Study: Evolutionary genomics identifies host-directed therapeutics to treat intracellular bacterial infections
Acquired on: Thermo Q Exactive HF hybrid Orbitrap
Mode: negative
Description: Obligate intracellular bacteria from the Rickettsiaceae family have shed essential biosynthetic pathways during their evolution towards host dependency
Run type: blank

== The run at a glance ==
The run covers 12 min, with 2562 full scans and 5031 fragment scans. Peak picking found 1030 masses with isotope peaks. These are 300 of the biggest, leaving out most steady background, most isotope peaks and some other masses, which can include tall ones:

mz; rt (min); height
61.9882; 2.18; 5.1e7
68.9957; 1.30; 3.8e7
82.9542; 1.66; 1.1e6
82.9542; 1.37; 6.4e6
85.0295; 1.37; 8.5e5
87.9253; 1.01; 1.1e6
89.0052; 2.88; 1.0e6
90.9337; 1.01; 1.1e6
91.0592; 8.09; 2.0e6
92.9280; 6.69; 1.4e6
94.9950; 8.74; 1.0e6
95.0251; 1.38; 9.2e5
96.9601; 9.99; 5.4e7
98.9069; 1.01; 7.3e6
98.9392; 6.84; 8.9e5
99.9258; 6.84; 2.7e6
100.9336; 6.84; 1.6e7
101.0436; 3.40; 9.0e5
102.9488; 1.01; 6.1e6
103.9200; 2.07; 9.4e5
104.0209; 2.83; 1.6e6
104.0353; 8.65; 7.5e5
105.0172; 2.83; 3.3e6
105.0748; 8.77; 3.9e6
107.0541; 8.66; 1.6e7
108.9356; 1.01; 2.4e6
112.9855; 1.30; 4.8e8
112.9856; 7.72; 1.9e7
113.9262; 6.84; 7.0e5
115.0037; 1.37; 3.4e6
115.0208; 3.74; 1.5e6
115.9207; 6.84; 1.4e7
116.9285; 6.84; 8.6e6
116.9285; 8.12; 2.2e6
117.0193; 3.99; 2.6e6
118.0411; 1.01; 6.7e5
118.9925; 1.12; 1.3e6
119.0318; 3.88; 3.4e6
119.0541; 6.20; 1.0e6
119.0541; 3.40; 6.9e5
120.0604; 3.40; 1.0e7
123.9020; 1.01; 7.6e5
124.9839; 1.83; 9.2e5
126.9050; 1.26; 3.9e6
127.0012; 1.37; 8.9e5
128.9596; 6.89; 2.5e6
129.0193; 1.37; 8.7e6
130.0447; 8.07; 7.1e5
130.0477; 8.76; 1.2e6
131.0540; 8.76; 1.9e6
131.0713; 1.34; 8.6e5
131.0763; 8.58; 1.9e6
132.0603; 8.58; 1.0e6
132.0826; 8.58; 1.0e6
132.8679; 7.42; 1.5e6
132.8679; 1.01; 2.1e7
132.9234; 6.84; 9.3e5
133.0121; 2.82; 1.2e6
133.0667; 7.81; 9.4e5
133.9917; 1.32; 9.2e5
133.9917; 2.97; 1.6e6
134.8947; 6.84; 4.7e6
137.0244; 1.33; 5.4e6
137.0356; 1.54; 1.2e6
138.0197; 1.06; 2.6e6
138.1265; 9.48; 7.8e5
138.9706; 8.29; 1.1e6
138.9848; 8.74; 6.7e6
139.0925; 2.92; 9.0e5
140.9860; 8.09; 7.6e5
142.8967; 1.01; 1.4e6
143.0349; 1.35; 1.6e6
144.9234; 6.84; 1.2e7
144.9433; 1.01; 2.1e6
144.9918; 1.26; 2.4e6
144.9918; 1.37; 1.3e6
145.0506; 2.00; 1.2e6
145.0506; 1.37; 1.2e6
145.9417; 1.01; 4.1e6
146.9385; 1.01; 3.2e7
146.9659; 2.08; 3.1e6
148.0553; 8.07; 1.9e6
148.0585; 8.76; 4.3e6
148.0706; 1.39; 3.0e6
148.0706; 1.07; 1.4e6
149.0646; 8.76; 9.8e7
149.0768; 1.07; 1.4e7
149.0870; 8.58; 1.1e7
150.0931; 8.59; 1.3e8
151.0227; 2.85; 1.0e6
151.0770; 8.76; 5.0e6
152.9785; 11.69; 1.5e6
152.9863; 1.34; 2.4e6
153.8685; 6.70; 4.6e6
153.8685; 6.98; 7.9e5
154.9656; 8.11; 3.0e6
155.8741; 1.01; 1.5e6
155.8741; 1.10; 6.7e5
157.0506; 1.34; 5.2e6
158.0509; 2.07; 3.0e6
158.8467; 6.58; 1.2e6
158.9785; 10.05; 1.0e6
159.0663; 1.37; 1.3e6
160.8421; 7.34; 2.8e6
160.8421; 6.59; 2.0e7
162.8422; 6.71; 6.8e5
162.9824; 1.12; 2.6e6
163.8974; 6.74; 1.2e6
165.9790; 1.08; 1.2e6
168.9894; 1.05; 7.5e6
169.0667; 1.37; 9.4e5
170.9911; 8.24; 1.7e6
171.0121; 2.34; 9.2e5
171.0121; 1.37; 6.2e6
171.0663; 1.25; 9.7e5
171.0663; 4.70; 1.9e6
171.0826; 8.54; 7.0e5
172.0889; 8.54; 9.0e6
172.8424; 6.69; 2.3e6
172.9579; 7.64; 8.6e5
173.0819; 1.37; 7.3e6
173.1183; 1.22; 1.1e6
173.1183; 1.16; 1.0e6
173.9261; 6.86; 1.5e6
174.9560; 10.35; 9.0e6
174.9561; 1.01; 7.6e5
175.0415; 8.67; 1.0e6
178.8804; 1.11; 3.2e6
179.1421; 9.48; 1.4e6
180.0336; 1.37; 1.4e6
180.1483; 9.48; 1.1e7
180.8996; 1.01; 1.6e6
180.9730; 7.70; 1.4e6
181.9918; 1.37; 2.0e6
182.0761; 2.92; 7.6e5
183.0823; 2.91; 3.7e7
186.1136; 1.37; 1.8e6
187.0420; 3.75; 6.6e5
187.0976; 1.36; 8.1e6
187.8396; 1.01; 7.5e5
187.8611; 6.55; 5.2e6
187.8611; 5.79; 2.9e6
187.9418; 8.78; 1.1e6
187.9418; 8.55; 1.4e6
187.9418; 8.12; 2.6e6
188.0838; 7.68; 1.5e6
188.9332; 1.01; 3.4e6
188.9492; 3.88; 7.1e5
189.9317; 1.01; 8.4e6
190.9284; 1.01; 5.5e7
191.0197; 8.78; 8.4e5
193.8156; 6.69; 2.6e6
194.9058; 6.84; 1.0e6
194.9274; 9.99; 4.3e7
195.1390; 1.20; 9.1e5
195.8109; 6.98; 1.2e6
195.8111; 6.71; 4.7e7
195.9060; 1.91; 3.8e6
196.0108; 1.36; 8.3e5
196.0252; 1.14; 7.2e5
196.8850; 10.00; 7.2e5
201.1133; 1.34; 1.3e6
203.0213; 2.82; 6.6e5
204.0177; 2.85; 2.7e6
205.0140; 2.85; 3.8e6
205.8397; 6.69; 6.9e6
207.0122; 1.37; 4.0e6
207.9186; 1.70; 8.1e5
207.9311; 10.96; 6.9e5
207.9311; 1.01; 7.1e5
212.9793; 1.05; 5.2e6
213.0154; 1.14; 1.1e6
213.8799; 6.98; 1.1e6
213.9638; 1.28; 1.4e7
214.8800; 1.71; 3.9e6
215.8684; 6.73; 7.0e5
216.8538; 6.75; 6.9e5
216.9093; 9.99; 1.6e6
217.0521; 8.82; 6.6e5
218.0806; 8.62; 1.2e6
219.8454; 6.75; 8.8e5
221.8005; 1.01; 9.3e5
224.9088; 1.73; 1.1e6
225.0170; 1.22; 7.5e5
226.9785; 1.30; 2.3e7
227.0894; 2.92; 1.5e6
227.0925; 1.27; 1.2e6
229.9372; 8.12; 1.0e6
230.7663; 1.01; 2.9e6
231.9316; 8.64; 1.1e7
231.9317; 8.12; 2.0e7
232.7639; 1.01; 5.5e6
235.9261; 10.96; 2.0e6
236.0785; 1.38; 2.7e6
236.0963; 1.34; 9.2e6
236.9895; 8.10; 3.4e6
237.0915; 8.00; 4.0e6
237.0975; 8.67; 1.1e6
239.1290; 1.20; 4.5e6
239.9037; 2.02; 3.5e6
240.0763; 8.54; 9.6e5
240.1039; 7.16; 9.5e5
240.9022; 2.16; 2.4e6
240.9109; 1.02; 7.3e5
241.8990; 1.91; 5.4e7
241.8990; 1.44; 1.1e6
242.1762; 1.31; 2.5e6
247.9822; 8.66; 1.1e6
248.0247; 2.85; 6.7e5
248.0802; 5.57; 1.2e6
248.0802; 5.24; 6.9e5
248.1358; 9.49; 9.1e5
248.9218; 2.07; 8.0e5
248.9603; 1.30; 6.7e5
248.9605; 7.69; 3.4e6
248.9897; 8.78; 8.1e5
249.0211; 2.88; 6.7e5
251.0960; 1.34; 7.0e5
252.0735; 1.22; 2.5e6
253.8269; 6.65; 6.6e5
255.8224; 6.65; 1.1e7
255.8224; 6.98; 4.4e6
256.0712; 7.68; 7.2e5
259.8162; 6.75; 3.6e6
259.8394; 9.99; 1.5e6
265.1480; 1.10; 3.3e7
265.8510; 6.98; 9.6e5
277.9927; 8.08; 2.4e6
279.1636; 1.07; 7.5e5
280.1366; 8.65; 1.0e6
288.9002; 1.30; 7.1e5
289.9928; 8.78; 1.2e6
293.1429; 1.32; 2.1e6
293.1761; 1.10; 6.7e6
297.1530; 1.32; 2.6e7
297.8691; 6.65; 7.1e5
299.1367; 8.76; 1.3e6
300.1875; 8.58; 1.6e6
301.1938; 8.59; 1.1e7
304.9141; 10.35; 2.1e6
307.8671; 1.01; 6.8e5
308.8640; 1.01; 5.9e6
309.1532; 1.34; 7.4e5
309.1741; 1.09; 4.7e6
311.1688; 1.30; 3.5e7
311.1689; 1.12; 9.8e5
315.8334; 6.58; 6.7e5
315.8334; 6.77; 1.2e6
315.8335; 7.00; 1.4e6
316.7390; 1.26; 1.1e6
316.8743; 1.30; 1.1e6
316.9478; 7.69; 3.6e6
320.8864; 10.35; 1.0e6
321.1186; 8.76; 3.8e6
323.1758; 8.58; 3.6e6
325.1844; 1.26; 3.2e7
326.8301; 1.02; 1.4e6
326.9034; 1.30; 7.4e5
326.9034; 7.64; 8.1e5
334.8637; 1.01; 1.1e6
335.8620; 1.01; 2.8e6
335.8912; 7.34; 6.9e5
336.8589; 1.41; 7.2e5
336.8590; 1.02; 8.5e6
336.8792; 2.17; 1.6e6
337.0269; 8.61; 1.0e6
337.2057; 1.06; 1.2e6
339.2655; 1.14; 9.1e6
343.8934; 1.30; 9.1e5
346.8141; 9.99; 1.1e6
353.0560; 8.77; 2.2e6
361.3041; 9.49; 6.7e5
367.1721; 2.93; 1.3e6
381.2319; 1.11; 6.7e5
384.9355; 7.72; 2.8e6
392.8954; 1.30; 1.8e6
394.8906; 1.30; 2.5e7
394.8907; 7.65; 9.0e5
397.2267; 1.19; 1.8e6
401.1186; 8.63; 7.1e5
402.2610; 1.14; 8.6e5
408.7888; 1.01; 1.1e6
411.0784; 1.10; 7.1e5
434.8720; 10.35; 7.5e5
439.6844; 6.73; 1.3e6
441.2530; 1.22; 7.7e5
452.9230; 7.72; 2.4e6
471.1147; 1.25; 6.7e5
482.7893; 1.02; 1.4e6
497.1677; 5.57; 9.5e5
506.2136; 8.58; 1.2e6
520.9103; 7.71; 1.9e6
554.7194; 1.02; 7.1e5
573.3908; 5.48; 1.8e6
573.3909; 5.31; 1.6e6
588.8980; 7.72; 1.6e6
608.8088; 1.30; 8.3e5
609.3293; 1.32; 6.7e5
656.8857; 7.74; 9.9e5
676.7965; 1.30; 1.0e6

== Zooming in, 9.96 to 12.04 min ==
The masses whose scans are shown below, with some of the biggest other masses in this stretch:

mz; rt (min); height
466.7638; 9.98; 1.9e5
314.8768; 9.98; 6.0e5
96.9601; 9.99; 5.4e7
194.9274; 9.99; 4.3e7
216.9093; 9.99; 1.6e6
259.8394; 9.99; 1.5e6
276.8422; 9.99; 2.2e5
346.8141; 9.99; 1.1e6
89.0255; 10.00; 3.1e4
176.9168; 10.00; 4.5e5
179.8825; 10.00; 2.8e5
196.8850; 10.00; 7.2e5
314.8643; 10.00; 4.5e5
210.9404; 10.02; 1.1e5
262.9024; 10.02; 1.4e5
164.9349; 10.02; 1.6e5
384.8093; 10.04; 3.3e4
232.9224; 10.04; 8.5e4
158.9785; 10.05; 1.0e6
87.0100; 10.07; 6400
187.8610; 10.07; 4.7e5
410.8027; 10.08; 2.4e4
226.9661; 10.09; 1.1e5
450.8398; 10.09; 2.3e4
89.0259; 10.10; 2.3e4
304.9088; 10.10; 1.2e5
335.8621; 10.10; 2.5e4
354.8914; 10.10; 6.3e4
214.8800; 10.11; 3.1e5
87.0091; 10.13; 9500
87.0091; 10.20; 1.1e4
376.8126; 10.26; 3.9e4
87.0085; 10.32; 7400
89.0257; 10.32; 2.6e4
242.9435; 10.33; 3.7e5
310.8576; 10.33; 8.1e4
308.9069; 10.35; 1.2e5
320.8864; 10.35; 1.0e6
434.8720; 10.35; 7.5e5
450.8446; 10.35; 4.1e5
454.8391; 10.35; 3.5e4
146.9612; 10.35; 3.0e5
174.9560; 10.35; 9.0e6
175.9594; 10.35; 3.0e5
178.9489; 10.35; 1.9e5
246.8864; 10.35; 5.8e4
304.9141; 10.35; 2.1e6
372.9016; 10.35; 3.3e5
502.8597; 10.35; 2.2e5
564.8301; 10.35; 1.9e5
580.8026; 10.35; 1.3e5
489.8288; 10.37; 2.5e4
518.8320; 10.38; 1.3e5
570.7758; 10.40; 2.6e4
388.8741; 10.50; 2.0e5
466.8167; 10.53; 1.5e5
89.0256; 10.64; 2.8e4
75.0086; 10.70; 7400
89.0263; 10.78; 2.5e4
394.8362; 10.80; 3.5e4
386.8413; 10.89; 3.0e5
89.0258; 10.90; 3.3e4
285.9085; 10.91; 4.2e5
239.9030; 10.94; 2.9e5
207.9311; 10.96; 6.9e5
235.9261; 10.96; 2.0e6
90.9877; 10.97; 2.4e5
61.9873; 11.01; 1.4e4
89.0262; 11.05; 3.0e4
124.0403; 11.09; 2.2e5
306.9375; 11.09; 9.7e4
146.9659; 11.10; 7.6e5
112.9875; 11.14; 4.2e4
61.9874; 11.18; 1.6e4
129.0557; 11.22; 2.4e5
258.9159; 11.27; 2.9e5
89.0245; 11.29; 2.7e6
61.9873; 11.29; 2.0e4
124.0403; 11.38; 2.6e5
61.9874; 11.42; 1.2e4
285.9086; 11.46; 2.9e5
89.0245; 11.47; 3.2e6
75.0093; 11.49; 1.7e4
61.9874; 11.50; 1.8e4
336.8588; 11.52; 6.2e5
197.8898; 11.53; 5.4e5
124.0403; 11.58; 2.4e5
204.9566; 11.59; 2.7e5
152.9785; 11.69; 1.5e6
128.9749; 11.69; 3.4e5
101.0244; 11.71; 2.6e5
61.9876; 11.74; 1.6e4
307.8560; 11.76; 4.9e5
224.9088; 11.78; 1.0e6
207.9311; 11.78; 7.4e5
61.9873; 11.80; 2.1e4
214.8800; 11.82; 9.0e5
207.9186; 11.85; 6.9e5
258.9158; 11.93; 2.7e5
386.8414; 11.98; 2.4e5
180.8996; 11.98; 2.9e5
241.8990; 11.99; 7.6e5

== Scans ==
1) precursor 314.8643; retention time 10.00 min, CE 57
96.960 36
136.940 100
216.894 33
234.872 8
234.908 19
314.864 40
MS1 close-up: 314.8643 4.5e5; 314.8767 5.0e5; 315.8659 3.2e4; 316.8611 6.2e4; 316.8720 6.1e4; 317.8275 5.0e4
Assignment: Likely inorganic or metal-containing ion. Confidence 0.80. The spectrum may be mixed.

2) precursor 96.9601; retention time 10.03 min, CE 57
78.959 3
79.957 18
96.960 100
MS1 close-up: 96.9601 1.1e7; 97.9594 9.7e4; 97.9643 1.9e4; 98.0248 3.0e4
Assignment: Ion formula HO4S-; adduct and structure open. Possibly formed in the source. Confidence 0.90.

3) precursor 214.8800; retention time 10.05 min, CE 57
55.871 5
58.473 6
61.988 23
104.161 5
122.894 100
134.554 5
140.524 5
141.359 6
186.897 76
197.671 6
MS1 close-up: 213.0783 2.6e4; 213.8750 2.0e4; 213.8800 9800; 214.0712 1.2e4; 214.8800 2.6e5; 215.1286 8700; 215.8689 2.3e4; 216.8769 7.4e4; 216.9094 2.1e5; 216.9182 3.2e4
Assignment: Likely inorganic or metal-containing ion. Confidence 0.80.

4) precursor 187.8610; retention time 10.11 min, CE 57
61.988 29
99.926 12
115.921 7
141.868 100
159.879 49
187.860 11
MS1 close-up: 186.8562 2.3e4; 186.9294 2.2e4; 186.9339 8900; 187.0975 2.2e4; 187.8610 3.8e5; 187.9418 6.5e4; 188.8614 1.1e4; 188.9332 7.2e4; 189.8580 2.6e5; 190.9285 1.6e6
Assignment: Likely inorganic or metal-containing ion. Confidence 0.80.

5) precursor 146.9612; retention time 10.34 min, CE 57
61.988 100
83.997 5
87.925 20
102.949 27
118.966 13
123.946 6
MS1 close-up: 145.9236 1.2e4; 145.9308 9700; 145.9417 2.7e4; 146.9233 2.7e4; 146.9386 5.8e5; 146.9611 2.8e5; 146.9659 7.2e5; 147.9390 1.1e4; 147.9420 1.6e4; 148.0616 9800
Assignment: Likely inorganic or metal-containing ion. Confidence 0.80. The spectrum may be mixed.

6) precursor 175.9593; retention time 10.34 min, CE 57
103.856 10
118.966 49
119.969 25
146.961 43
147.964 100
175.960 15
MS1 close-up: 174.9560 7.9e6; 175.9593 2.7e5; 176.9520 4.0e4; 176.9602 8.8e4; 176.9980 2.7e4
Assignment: Likely inorganic or metal-containing ion. Confidence 0.80.

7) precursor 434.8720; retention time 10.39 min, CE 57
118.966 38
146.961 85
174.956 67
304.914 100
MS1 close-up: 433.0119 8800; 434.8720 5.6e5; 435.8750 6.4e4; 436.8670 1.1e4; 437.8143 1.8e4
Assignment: Likely inorganic or metal-containing ion. Confidence 0.80.

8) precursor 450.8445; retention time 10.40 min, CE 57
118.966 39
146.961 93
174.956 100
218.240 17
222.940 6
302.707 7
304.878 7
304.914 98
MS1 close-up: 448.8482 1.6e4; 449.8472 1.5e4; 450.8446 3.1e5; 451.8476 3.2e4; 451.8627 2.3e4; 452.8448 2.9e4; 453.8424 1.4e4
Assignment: Likely inorganic or metal-containing ion. Confidence 0.80.

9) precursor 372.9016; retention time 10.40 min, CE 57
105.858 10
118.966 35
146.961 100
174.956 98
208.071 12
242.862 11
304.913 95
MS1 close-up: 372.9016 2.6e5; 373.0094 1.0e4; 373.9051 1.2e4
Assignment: Likely inorganic or metal-containing ion. Confidence 0.80.

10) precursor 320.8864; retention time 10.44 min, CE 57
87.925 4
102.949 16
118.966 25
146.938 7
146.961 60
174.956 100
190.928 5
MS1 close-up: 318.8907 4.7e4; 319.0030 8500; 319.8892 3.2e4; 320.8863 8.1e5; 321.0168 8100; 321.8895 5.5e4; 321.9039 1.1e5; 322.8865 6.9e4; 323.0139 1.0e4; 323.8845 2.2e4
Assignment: Likely inorganic or metal-containing ion. Confidence 0.80.

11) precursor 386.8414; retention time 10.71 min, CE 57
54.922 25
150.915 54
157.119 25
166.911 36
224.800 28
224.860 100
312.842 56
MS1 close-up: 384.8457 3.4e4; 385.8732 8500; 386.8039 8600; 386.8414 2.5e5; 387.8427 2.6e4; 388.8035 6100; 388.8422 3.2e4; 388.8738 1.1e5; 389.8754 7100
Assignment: Likely inorganic or metal-containing ion. A better scan would help confirm this. Confidence 0.78.

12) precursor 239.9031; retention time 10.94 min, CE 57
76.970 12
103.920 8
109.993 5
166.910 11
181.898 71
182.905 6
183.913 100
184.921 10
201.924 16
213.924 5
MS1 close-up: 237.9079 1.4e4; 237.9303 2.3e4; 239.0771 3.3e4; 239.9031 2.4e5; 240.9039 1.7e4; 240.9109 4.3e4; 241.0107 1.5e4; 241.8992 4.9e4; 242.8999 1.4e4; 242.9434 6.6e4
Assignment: Likely inorganic or metal-containing ion. Confidence 0.80.

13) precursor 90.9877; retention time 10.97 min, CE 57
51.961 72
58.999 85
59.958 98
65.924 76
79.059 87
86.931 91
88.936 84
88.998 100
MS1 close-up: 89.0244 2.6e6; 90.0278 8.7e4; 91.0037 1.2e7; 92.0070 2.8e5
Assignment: Likely inorganic or metal-containing ion. Confidence 0.65. The spectrum may be mixed.

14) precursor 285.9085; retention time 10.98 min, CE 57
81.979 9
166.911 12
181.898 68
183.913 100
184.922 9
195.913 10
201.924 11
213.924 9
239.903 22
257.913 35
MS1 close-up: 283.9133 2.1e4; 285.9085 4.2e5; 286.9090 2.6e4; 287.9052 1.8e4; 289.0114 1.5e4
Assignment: Likely inorganic or metal-containing ion. Confidence 0.80.

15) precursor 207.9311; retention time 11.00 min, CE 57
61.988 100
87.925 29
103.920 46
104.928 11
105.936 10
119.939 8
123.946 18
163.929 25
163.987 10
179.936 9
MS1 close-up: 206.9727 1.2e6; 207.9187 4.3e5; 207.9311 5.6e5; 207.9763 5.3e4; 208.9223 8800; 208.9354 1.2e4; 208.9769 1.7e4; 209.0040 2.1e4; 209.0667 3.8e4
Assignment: Likely inorganic or metal-containing ion. Confidence 0.80.

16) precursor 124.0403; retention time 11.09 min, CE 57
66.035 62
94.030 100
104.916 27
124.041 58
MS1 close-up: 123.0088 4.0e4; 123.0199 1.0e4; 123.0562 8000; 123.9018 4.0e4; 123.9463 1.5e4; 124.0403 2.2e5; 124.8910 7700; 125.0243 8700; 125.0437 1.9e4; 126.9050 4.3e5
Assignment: Likely formula C6H7NO2 ([M-H]-, ion C6H6NO2-). Confidence 0.89.
Possible structures for C6H7NO2 [M-H]- (probability):
- 5-(hydroxymethyl)-1H-pyrrole-2-carbaldehyde, O=Cc1ccc(CO)[nH]1: 0.26
- 6-(hydroxymethyl)pyridin-3-ol, OCc1ccc(O)cn1: 0.05
- 2-hydroxy-1-(1H-pyrrol-2-yl)ethanone, O=C(CO)c1ccc[nH]1 (in silico): 0.03
- something else: 0.66
Annotated peaks:
- 66.035 = C4H4N- loss of C2H2O2
- 94.030 = C5H4NO- loss of CH2O
- 124.041 = C6H6NO2- precursor

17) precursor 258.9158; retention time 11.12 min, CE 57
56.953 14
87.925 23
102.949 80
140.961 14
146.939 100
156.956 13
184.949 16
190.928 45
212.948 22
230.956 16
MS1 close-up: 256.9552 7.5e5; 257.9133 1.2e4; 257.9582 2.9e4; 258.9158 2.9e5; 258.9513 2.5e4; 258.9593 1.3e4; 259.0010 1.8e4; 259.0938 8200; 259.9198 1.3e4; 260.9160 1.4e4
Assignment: Likely inorganic or metal-containing ion. Confidence 0.80.

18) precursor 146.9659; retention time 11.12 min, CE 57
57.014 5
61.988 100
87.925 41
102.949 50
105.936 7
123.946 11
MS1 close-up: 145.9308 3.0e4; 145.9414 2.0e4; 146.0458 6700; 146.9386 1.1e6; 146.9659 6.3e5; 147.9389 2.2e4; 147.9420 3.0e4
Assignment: Likely inorganic or metal-containing ion. Confidence 0.80. The spectrum may be mixed.

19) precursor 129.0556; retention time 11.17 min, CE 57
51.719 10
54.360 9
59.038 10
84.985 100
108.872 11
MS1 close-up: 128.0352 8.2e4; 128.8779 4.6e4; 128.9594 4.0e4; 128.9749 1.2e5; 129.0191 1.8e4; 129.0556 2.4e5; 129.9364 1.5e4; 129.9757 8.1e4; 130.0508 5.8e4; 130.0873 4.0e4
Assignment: Ion formula C6H9O3-; adduct and structure open. Much of the strong signal is not assigned to this ion.

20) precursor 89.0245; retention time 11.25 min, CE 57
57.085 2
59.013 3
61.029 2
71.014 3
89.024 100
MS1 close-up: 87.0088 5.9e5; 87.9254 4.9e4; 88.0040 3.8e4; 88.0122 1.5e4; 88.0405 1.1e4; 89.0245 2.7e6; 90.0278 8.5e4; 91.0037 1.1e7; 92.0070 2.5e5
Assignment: Likely formula C3H6O3 ([M-H]-, ion C3H5O3-). Confidence 0.98.
Possible structures for C3H6O3 [M-H]- (probability):
- Dihydroxyacetone, O=C(CO)CO: 0.41
- 3-(hydroxymethyl)oxiran-2-ol, OCC1OC1O: 0.11
- 3-hydroxypropionic acid, O=C(O)CCO: 0.09
- something else: 0.39
Annotated peaks:
- 59.013 = C2H3O2- loss of CH2O
- 61.029 = C2H5O2- loss of CO
- 71.014 = C3H3O2- loss of H2O
- 89.024 = C3H5O3- precursor

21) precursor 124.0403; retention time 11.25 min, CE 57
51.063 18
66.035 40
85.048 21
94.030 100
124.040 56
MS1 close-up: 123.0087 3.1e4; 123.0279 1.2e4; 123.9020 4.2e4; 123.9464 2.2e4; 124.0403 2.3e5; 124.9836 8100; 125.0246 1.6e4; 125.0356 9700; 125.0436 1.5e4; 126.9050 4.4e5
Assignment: Likely formula C6H7NO2 ([M-H]-, ion C6H6NO2-). Confidence 0.99.
Possible structures for C6H7NO2 [M-H]- (probability):
- 5-(hydroxymethyl)-1H-pyrrole-2-carbaldehyde, O=Cc1ccc(CO)[nH]1: 0.22
- 4-(hydroxymethyl)-1H-pyrrole-2-carbaldehyde, O=Cc1cc(CO)c[nH]1: 0.13
- 3-(hydroxymethyl)-1H-pyrrole-2-carbaldehyde, O=Cc1[nH]ccc1CO: 0.04
- something else: 0.61
Annotated peaks:
- 66.035 = C4H4N- loss of C2H2O2
- 94.030 = C5H4NO- loss of CH2O
- 124.040 = C6H6NO2- precursor

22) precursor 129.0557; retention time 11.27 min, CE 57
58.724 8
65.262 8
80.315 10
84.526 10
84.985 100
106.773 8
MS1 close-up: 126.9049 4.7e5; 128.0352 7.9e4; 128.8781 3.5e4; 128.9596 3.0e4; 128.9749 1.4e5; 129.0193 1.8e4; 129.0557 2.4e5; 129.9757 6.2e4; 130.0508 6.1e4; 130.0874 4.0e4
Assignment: Ion formula C6H9O3-; adduct and structure open. A better scan would help confirm this. Much of the strong signal is not assigned to this ion.

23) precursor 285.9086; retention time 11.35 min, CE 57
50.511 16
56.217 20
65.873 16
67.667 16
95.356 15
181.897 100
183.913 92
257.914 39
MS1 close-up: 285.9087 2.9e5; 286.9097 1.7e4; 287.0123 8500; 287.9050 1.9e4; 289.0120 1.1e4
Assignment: Likely inorganic or metal-containing ion. A better scan would help confirm this. Confidence 0.78.

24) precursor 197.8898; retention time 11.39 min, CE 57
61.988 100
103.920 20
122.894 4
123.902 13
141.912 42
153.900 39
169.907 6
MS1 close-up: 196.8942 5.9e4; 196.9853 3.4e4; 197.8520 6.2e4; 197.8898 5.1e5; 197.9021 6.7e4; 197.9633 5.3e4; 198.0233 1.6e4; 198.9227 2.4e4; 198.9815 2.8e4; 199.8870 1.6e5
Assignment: Likely inorganic or metal-containing ion. Confidence 0.80.

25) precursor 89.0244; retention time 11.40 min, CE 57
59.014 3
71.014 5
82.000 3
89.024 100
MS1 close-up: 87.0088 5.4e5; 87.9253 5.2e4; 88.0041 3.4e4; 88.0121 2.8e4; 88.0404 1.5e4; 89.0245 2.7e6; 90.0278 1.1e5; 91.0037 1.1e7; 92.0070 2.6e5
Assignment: Likely formula C3H6O3 ([M-H]-, ion C3H5O3-). Confidence 0.90.
Annotated peaks:
- 59.014 = C2H3O2- loss of CH2O
- 71.014 = C3H3O2- loss of H2O
- 89.024 = C3H5O3- precursor

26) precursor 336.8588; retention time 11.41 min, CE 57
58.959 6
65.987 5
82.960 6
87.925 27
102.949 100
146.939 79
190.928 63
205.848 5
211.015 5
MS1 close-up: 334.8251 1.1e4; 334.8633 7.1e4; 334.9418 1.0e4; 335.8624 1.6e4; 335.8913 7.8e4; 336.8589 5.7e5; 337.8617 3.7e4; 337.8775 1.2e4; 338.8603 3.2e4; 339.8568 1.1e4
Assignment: Likely inorganic or metal-containing ion. Confidence 0.80.

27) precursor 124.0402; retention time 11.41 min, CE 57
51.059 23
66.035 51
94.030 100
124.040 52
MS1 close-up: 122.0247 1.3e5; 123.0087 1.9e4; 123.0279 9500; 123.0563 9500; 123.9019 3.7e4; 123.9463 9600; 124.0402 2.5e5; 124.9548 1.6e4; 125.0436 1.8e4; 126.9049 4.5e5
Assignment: Likely formula C6H7NO2 ([M-H]-, ion C6H6NO2-). Confidence 0.99.
Possible structures for C6H7NO2 [M-H]- (probability):
- 5-(hydroxymethyl)-1H-pyrrole-2-carbaldehyde, O=Cc1ccc(CO)[nH]1: 0.22
- 4-(hydroxymethyl)-1H-pyrrole-2-carbaldehyde, O=Cc1cc(CO)c[nH]1: 0.13
- 3-(hydroxymethyl)-1H-pyrrole-2-carbaldehyde, O=Cc1[nH]ccc1CO: 0.04
- something else: 0.61
Annotated peaks:
- 66.035 = C4H4N- loss of C2H2O2
- 94.030 = C5H4NO- loss of CH2O
- 124.040 = C6H6NO2- precursor

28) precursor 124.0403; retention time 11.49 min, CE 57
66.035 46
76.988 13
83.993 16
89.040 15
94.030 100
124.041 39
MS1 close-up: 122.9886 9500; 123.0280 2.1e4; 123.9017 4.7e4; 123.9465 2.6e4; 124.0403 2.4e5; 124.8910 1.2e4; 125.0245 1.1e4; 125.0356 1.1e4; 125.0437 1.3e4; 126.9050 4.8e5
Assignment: Likely formula C6H7NO2 ([M-H]-, ion C6H6NO2-). Confidence 0.92.
Possible structures for C6H7NO2 [M-H]- (probability):
- 5-(hydroxymethyl)-1H-pyrrole-2-carbaldehyde, O=Cc1ccc(CO)[nH]1: 0.14
- 3-Hydroxypyridine-2-methanol, OCc1ncccc1O: 0.04
- something else: 0.82
Annotated peaks:
- 66.035 = C4H4N- loss of C2H2O2
- 94.030 = C5H4NO- loss of CH2O
- 124.041 = C6H6NO2- precursor

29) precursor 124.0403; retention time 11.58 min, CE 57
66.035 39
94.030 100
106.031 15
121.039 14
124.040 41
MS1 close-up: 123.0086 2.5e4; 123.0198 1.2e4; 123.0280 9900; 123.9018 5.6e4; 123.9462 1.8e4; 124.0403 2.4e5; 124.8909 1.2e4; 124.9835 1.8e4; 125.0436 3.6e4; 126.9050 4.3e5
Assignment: Likely formula C6H7NO2 ([M-H]-, ion C6H6NO2-). Confidence 0.92.
Possible structures for C6H7NO2 [M-H]- (probability):
- 5-(hydroxymethyl)-1H-pyrrole-2-carbaldehyde, O=Cc1ccc(CO)[nH]1: 0.14
- 3-Hydroxypyridine-2-methanol, OCc1ncccc1O: 0.05
- something else: 0.81
Annotated peaks:
- 66.035 = C4H4N- loss of C2H2O2
- 94.030 = C5H4NO- loss of CH2O
- 124.040 = C6H6NO2- precursor

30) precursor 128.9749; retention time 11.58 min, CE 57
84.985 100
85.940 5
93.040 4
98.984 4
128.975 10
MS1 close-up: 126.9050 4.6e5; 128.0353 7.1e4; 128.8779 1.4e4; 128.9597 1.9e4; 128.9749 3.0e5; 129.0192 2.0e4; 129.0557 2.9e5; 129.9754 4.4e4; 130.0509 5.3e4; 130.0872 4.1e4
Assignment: Ion formula probably C5H2ClO2-. Confidence 0.54. The spectrum may be mixed.
Annotated peaks:
- 84.985 = C4H2Cl- loss of CO2
- 128.975 = C5H2ClO2- precursor

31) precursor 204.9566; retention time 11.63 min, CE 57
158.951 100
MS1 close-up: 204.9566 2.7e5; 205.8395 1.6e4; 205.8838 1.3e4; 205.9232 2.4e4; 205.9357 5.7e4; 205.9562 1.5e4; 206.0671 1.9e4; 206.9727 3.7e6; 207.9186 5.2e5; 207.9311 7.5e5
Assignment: Likely inorganic or metal-containing ion. Confidence 0.65.

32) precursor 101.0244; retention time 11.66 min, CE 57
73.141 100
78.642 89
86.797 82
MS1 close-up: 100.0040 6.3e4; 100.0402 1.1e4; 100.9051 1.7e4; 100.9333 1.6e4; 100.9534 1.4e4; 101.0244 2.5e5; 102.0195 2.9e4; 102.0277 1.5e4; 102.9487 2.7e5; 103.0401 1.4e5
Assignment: Ion formula C4H5O3-; adduct and structure open. A better scan would help confirm this. Much of the strong signal is not assigned to this ion.

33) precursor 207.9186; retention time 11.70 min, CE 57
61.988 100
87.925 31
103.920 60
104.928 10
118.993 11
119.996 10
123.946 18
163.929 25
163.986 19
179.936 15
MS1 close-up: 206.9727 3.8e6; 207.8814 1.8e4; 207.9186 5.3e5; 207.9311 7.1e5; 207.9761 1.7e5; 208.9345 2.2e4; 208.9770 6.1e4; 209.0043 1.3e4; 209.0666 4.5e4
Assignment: Likely inorganic or metal-containing ion. Confidence 0.80. The spectrum may be mixed.

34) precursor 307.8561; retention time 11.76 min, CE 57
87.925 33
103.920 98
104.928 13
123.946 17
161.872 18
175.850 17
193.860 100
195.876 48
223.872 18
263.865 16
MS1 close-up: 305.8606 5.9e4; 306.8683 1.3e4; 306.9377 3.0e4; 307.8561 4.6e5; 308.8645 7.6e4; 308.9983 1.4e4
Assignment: Likely inorganic or metal-containing ion. Confidence 0.80.

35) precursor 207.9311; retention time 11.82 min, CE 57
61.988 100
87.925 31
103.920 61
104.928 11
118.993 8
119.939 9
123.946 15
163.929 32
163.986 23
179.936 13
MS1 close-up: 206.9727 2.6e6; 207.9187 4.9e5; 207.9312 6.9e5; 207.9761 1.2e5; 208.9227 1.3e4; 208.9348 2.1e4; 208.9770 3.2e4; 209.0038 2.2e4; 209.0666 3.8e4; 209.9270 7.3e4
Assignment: Likely inorganic or metal-containing ion. Confidence 0.80.

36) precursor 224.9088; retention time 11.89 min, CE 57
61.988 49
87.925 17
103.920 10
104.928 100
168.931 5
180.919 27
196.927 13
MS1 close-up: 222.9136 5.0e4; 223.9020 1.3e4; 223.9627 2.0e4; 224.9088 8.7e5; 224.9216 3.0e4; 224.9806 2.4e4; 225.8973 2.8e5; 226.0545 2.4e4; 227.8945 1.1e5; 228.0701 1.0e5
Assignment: Likely inorganic or metal-containing ion. Confidence 0.80.

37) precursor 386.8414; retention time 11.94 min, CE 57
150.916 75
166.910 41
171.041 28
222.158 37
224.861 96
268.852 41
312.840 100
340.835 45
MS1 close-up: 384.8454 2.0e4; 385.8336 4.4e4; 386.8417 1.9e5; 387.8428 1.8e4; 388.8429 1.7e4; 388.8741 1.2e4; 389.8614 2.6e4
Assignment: Likely inorganic or metal-containing ion. Confidence 0.80.

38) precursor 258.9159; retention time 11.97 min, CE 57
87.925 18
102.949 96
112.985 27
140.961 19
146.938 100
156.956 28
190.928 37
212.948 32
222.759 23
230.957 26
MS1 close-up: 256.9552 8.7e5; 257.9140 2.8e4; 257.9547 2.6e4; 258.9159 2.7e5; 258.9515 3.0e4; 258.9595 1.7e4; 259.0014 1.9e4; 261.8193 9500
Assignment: Likely inorganic or metal-containing ion. Confidence 0.80.

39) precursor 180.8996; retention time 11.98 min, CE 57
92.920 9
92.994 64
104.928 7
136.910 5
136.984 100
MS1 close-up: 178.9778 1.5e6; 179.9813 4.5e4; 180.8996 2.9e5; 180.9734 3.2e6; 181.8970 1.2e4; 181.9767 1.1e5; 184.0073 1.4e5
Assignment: Likely inorganic or metal-containing ion. Confidence 0.80. The spectrum may be mixed.

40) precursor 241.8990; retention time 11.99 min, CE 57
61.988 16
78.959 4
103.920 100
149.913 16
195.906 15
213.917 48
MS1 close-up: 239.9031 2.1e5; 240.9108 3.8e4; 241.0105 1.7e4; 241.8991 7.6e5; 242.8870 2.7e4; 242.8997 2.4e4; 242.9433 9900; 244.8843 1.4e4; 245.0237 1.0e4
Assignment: Likely inorganic or metal-containing ion. Confidence 0.80.

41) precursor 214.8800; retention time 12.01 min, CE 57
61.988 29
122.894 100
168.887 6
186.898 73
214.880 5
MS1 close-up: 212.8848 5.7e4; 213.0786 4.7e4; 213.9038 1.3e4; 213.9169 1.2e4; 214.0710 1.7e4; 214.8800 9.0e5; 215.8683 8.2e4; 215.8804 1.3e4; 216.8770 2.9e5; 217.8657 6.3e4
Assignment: Likely inorganic or metal-containing ion. Confidence 0.80.

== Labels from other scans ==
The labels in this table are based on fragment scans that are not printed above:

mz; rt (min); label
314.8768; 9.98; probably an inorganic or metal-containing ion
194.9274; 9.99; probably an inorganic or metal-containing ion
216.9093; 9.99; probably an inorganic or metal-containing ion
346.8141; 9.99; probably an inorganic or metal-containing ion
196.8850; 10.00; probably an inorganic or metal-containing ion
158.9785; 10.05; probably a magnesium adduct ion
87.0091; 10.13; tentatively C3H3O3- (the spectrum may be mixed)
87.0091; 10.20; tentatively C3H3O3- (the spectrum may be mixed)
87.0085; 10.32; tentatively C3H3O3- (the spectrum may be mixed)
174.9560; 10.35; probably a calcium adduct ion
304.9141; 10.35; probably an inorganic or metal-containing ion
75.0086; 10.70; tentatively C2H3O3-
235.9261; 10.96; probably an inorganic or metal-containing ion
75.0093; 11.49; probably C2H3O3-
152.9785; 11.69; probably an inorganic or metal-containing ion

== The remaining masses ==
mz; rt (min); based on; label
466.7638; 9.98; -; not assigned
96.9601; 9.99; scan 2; probably HO4S-
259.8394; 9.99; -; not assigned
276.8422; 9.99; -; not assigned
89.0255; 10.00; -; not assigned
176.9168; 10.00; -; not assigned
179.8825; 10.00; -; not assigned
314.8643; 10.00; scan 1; probably an inorganic or metal-containing ion
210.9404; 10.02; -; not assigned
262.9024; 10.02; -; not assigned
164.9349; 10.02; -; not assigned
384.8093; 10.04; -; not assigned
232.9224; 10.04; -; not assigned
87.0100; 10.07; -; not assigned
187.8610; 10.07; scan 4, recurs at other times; probably an inorganic or metal-containing ion (perhaps background, or a peak's tail)
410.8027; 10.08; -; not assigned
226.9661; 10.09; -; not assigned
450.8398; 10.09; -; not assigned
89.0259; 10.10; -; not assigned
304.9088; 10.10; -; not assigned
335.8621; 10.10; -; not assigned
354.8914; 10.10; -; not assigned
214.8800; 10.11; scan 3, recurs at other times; probably an inorganic or metal-containing ion (perhaps background, or a peak's tail)
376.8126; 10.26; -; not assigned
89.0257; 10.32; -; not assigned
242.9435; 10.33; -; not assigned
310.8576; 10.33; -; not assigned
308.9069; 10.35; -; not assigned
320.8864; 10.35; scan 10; probably an inorganic or metal-containing ion
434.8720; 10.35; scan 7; probably an inorganic or metal-containing ion
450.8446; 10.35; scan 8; probably an inorganic or metal-containing ion
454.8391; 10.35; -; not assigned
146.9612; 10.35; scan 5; probably an inorganic or metal-containing ion
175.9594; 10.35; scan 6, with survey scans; probably an isotope peak of 174.9560
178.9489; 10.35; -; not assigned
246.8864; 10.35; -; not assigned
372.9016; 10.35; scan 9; probably an inorganic or metal-containing ion
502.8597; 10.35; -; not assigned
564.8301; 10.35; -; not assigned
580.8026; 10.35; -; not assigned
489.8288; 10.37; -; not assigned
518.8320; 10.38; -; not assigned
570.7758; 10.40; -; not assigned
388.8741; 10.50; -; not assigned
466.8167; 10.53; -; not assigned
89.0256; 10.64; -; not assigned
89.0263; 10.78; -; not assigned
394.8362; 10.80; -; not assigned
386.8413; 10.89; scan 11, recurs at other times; probably an inorganic or metal-containing ion (perhaps background, or a peak's tail)
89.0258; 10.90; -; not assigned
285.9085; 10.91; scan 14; probably an inorganic or metal-containing ion
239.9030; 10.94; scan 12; probably an inorganic or metal-containing ion
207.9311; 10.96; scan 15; probably an inorganic or metal-containing ion
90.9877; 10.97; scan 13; probably an inorganic or metal-containing ion
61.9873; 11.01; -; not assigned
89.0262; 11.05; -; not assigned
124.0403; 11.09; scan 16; probably C6H7NO2 [M-H]-
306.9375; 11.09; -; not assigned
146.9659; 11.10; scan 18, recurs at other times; probably an inorganic or metal-containing ion (perhaps background, or a peak's tail)
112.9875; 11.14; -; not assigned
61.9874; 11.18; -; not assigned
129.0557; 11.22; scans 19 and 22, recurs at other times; probably C6H9O3- (the spectrum may be mixed) (perhaps background, or a peak's tail)
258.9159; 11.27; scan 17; probably an inorganic or metal-containing ion
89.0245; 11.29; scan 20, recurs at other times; probably C3H6O3 [M-H]- (perhaps background, or a peak's tail)
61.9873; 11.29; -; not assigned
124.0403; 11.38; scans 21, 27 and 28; probably C6H7NO2 [M-H]-
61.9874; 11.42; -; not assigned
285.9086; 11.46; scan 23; probably an inorganic or metal-containing ion
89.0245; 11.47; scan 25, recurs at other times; probably C3H6O3 [M-H]- (perhaps background, or a peak's tail)
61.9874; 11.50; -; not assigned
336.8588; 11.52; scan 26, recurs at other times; probably an inorganic or metal-containing ion (perhaps background, or a peak's tail)
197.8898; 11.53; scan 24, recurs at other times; probably an inorganic or metal-containing ion (perhaps background, or a peak's tail)
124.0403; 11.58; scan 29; probably C6H7NO2 [M-H]-
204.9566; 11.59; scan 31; probably an inorganic or metal-containing ion
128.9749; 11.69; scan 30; tentatively C5H2ClO2- (the spectrum may be mixed)
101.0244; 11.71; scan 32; probably C4H5O3- (the spectrum may be mixed)
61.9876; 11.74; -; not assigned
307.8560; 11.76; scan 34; probably an inorganic or metal-containing ion
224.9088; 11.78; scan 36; probably an inorganic or metal-containing ion
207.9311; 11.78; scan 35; probably an inorganic or metal-containing ion
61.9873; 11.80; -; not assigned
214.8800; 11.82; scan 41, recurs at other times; probably an inorganic or metal-containing ion (perhaps background, or a peak's tail)
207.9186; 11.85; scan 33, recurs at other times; probably an inorganic or metal-containing ion (perhaps background, or a peak's tail)
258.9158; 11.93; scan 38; probably an inorganic or metal-containing ion
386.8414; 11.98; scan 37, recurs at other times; probably an inorganic or metal-containing ion (perhaps background, or a peak's tail)
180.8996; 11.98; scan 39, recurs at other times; probably an inorganic or metal-containing ion (perhaps background, or a peak's tail)
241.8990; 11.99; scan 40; probably an inorganic or metal-containing ion